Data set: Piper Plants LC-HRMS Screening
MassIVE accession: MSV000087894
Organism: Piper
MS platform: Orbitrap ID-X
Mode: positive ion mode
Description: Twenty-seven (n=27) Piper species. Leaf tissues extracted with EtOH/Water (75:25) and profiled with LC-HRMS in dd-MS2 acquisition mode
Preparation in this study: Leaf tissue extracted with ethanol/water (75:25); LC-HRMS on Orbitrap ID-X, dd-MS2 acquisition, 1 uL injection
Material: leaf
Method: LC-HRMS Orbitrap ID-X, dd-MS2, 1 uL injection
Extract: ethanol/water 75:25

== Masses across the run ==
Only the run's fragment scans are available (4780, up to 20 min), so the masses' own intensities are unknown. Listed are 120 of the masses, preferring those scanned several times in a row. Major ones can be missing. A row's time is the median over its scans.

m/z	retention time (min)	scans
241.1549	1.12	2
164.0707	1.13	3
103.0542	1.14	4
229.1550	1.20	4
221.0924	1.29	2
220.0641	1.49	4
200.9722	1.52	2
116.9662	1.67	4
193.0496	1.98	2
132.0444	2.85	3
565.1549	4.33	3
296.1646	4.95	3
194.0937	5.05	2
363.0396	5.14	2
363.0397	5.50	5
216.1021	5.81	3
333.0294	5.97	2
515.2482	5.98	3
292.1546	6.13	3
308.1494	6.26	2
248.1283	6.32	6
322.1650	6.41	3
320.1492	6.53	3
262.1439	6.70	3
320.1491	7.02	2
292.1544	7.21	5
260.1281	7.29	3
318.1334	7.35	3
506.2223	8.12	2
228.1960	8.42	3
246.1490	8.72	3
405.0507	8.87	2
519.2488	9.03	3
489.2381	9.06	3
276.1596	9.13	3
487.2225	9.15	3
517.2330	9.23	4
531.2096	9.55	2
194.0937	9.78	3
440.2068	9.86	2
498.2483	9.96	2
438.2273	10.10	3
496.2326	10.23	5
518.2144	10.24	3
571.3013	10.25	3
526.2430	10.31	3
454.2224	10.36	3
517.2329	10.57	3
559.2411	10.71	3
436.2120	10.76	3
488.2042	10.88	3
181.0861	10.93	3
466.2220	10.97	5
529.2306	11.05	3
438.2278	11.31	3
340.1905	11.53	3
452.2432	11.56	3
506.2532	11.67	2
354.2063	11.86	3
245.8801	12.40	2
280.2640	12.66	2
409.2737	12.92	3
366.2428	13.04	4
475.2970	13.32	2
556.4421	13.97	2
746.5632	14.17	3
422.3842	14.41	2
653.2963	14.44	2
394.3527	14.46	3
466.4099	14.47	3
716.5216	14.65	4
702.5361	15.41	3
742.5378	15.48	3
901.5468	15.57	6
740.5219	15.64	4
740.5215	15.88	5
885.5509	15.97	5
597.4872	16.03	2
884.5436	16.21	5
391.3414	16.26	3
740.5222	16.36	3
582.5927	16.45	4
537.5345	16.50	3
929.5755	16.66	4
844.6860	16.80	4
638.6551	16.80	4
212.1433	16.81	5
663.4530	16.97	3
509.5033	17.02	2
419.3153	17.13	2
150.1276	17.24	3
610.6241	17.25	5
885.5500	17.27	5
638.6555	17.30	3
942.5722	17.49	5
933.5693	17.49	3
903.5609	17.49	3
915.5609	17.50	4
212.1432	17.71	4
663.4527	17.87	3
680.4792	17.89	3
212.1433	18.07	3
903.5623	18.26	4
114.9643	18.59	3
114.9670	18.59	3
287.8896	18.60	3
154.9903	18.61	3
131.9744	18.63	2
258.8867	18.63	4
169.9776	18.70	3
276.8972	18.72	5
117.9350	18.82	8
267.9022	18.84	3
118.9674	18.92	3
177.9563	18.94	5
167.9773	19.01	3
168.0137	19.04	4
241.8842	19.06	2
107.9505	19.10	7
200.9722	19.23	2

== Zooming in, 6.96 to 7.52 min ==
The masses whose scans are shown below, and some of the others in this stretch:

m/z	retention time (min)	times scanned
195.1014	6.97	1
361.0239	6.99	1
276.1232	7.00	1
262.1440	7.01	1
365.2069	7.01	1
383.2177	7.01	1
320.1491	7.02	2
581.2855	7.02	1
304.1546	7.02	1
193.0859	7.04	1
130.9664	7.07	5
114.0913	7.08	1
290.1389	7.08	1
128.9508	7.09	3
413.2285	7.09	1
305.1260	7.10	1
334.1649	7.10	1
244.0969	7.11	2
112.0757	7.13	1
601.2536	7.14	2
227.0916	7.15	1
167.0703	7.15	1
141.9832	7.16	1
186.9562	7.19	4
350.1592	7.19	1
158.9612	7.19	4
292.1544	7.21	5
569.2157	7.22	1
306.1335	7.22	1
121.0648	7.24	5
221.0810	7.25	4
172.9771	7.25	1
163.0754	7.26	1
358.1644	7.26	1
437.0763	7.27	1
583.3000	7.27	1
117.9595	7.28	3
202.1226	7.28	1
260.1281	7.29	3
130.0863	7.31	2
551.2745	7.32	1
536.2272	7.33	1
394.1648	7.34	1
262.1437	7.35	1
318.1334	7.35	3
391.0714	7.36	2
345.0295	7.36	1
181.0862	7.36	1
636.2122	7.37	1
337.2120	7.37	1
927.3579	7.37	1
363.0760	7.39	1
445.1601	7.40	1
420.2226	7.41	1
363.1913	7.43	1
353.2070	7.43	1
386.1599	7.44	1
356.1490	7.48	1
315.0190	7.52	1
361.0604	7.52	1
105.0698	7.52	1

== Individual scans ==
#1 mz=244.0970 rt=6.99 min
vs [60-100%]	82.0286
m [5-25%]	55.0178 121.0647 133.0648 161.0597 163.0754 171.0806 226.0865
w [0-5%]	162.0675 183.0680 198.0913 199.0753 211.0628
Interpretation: Ion C14H14NO3+, likely [M+H]+ of C14H13NO3; structure open.

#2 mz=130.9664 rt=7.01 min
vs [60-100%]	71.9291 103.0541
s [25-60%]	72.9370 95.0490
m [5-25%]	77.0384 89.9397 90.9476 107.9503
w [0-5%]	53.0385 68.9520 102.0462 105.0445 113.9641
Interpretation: Likely inorganic or metal-containing ion.

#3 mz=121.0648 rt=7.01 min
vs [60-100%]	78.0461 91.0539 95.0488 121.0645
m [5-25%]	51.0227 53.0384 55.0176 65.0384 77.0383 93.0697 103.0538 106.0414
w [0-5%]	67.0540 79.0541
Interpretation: The ion is C8H9O+.

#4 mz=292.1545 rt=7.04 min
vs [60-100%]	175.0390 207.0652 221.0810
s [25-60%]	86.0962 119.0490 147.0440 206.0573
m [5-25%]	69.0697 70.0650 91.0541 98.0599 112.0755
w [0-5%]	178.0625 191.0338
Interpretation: The ion is C16H22NO4+. Likely class: Cinnamic acids and derivatives.

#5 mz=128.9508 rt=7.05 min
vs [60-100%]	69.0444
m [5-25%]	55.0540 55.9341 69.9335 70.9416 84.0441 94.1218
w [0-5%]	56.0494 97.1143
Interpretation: Best ion formula, uncertain: C2H3Cl2O2+. The call may need more than this one scan. Some main peaks are unassigned, so the spectrum may be mixed.

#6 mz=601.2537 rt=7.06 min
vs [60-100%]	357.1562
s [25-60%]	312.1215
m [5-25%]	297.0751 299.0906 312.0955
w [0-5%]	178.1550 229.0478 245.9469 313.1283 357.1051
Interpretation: Ion C32H38N2NaO8+, likely [2M+Na]+ of C16H19NO4; structure open. Another ion of the same compound would help confirm this.

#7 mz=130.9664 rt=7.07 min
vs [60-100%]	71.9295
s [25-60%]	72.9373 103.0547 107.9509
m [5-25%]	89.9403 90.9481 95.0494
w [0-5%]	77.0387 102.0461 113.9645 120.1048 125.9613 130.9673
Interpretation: Likely inorganic or metal-containing ion.

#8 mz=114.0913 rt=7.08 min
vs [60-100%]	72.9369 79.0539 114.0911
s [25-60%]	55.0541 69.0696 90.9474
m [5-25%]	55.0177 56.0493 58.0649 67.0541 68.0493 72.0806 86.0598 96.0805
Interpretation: Neutral losses: H2O to 96.0805, H2O + NH3 to 79.0539, CH3NO to 69.0696, C3H9N to 55.0177. Ion C6H12NO+, likely [M+H]+ of C6H11NO; structure open.
Structure candidates, most likely first:
- Caprolactam, OC1=NCCCCC1 as [M+H]+ (12%)
- Aminocaproic acid, NCCCCCC(=O)O as [M+H-H2O]+ (4%)
- Leucine, CC(C)CC(N)C(=O)O as [M+H-H2O]+ (4%)
- 3-iminohexan-2-one, CCCC(=N)C(C)=O as [M+H]+ (3%)
- none of these (77%)

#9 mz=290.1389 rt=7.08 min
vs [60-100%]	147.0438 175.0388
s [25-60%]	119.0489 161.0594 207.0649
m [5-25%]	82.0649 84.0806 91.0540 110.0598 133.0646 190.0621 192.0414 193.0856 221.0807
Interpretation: The ion is C16H20NO4+. Likely class: Cinnamic acids and derivatives.

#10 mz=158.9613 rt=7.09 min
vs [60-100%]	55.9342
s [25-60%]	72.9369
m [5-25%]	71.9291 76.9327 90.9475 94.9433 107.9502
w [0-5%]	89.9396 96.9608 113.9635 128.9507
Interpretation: Likely salt cluster ion.

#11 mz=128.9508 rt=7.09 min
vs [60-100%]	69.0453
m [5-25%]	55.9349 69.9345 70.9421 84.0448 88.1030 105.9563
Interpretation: Best ion formula, uncertain: C2H3Cl2O2+. The call may need more than this one scan. Some main peaks are unassigned, so the spectrum may be mixed.

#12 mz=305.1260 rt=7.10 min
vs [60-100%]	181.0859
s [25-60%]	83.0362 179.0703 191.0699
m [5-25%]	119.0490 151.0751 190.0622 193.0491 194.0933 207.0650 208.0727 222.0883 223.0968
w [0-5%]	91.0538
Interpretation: Ranked ion formulas (unconfirmed): C12H22N2O5P+ 0.42.

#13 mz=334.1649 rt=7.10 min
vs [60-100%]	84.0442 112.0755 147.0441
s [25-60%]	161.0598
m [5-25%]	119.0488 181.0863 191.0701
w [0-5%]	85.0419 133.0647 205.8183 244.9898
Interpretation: Best ion formula, uncertain: C18H24NO5+.

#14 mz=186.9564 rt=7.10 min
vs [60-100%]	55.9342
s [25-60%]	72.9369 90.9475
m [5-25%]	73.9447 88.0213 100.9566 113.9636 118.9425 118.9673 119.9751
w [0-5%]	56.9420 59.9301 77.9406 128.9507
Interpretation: Likely inorganic or metal-containing ion.

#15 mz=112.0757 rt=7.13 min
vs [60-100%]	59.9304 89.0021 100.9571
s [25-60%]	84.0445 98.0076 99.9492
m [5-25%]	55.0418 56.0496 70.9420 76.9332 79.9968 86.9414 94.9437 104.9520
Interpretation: Neutral losses: C2H4 to 84.0445. The ion is C6H10NO+. Some main peaks are unassigned, so the spectrum may be mixed.

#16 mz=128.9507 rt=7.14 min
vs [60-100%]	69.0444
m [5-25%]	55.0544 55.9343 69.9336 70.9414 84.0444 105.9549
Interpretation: Best ion formula, uncertain: C2H3Cl2O2+. The call may need more than this one scan. Some main peaks are unassigned, so the spectrum may be mixed.

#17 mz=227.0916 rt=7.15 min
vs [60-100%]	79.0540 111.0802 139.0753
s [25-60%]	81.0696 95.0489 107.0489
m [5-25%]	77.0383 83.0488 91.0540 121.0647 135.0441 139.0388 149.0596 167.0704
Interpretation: Ion C11H15O5+, likely [M+H]+ of C11H14O5; structure open.

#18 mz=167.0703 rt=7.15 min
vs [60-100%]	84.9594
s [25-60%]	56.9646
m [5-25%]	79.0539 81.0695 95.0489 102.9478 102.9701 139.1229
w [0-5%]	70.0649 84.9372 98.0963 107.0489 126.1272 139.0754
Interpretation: Reads as calcium adduct ion (CaC3H15N2O3+).

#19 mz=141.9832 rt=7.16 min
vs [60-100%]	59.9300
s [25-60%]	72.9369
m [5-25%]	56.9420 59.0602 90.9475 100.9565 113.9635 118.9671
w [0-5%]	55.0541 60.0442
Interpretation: Likely inorganic or metal-containing ion.

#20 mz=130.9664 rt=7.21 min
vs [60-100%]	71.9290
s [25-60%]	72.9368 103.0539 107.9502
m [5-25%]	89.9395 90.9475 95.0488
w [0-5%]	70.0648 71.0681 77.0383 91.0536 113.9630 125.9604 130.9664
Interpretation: Likely inorganic or metal-containing ion.

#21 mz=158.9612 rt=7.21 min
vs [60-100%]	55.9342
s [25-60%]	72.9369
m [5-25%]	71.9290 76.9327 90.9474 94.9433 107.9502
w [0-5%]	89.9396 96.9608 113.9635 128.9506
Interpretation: Likely inorganic or metal-containing ion.

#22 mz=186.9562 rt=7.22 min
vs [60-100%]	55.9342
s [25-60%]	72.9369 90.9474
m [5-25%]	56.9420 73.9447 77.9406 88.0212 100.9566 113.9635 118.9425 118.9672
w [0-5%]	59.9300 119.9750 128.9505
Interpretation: Likely inorganic or metal-containing ion.

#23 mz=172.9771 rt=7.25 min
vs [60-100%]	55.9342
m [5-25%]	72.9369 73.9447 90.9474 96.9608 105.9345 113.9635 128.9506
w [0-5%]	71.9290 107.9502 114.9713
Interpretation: Likely inorganic or metal-containing ion.

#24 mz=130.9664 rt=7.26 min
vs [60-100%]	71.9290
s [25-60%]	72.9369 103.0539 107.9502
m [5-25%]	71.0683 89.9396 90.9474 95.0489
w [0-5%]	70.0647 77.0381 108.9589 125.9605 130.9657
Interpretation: Likely inorganic or metal-containing ion.

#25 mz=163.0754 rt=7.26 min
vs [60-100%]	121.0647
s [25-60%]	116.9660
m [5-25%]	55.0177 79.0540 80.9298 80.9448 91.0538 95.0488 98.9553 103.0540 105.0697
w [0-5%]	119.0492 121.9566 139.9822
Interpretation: The ion is C10H11O2+. Possibly formed in the source.

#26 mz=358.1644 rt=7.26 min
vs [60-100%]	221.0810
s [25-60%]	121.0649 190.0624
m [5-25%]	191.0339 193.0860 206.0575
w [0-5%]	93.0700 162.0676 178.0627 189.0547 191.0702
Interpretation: The ion is C20H24NO5+. Likely class: Cinnamic acids and derivatives.

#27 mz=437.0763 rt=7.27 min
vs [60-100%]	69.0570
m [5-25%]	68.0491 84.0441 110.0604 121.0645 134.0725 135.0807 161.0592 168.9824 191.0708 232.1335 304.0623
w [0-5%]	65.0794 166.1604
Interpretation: By mass alone: 135.0807 C9H11O+, 121.0645 C8H9O+, 110.0604 C6H8NO+, 84.0441 C4H6NO+, 68.0491 C4H6N+.

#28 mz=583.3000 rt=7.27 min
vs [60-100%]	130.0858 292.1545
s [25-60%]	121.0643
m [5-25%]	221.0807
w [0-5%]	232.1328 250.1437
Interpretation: Possibly a dimer of the ion at 292.1545. By mass alone: 130.0858 C6H12NO2+, 121.0643 C8H9O+. Ranked ion formulas (unconfirmed): C25H48N2O11P+ 0.12.

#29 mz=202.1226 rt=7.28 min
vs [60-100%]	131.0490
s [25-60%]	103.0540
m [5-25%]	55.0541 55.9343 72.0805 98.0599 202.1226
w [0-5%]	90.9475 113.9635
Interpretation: Likely 1-Cinnamoylpyrrolidine, O=C(C=Cc1ccccc1)N1CCCC1 (C13H15NO, [M+H]+). Likely class: Cinnamic acids and derivatives.
Structure candidates for C13H15NO [M+H]+, most likely first:
- 1-Cinnamoylpyrrolidine, O=C(C=Cc1ccccc1)N1CCCC1 (77%)
- none of these (23%)

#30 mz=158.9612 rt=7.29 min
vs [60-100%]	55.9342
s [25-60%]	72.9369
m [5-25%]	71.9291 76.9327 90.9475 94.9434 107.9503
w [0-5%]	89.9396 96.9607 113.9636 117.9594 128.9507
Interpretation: Likely inorganic or metal-containing ion.

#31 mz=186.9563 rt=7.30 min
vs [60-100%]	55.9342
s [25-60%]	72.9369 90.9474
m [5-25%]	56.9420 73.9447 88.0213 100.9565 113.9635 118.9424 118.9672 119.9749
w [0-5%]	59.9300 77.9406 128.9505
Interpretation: Likely inorganic or metal-containing ion.

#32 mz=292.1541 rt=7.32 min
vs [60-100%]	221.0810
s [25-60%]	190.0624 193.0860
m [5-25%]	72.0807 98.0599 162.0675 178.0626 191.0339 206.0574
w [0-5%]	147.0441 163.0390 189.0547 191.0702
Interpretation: The ion is C16H22NO4+. Likely class: Cinnamic acids and derivatives.

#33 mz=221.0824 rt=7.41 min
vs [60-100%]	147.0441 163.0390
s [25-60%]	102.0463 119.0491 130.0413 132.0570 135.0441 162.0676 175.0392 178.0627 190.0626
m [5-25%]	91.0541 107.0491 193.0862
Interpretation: Neutral losses: CO to 193.0862, C2H6O to 175.0392. By mass alone: 107.0491 C7H7O+, 91.0541 C7H7+.

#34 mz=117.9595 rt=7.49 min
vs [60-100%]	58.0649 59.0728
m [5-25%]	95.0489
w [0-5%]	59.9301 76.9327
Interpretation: No annotation.

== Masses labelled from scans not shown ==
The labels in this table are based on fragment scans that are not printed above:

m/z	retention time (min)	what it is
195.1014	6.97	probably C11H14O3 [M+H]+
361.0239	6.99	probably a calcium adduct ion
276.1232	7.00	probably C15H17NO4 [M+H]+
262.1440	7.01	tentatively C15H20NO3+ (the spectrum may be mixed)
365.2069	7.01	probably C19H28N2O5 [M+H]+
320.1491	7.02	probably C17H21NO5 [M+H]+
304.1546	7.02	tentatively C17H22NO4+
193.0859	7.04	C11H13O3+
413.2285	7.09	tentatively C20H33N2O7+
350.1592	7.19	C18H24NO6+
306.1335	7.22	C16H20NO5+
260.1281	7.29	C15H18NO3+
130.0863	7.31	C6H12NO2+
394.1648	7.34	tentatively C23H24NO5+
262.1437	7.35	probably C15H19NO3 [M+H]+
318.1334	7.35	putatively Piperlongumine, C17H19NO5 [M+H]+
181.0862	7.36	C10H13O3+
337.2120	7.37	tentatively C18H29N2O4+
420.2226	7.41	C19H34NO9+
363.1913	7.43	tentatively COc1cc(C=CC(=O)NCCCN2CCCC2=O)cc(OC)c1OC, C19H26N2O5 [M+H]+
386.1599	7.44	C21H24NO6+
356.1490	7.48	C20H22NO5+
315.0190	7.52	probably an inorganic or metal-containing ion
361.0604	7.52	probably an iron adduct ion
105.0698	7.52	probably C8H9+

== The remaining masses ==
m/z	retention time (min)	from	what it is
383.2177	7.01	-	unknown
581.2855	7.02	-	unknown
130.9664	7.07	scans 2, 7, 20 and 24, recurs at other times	probably an inorganic or metal-containing ion (perhaps background, or a peak's tail)
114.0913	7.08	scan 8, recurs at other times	probably C6H11NO [M+H]+ (perhaps background, or a peak's tail)
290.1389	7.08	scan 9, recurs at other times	C16H20NO4+ (perhaps background, or a peak's tail)
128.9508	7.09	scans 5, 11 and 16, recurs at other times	tentatively C2H3Cl2O2+ (the spectrum may be mixed) (perhaps background, or a peak's tail)
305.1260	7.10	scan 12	unknown
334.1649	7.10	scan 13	tentatively C18H24NO5+
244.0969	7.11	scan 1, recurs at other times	probably C14H13NO3 [M+H]+ (perhaps background, or a peak's tail)
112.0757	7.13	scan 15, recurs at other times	probably C6H10NO+ (the spectrum may be mixed) (perhaps background, or a peak's tail)
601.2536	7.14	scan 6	probably C16H19NO4 [2M+Na]+
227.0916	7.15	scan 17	probably C11H14O5 [M+H]+
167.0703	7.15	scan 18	probably a calcium adduct ion
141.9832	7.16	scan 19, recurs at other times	probably an inorganic or metal-containing ion (perhaps background, or a peak's tail)
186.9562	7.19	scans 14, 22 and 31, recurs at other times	probably an inorganic or metal-containing ion (perhaps background, or a peak's tail)
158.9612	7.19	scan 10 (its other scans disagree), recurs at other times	probably a salt cluster ion (perhaps background, or a peak's tail)
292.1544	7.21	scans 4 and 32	C16H22NO4+
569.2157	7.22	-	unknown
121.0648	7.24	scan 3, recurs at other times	C8H9O+ (perhaps background, or a peak's tail)
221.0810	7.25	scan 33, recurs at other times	unknown (perhaps background, or a peak's tail)
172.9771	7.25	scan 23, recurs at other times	probably an inorganic or metal-containing ion (perhaps background, or a peak's tail)
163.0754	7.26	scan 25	C10H11O2+
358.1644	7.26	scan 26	C20H24NO5+
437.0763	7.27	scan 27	unknown
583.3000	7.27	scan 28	unknown
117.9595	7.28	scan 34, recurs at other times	unknown (perhaps background, or a peak's tail)
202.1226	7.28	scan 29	likely 1-Cinnamoylpyrrolidine, C13H15NO [M+H]+
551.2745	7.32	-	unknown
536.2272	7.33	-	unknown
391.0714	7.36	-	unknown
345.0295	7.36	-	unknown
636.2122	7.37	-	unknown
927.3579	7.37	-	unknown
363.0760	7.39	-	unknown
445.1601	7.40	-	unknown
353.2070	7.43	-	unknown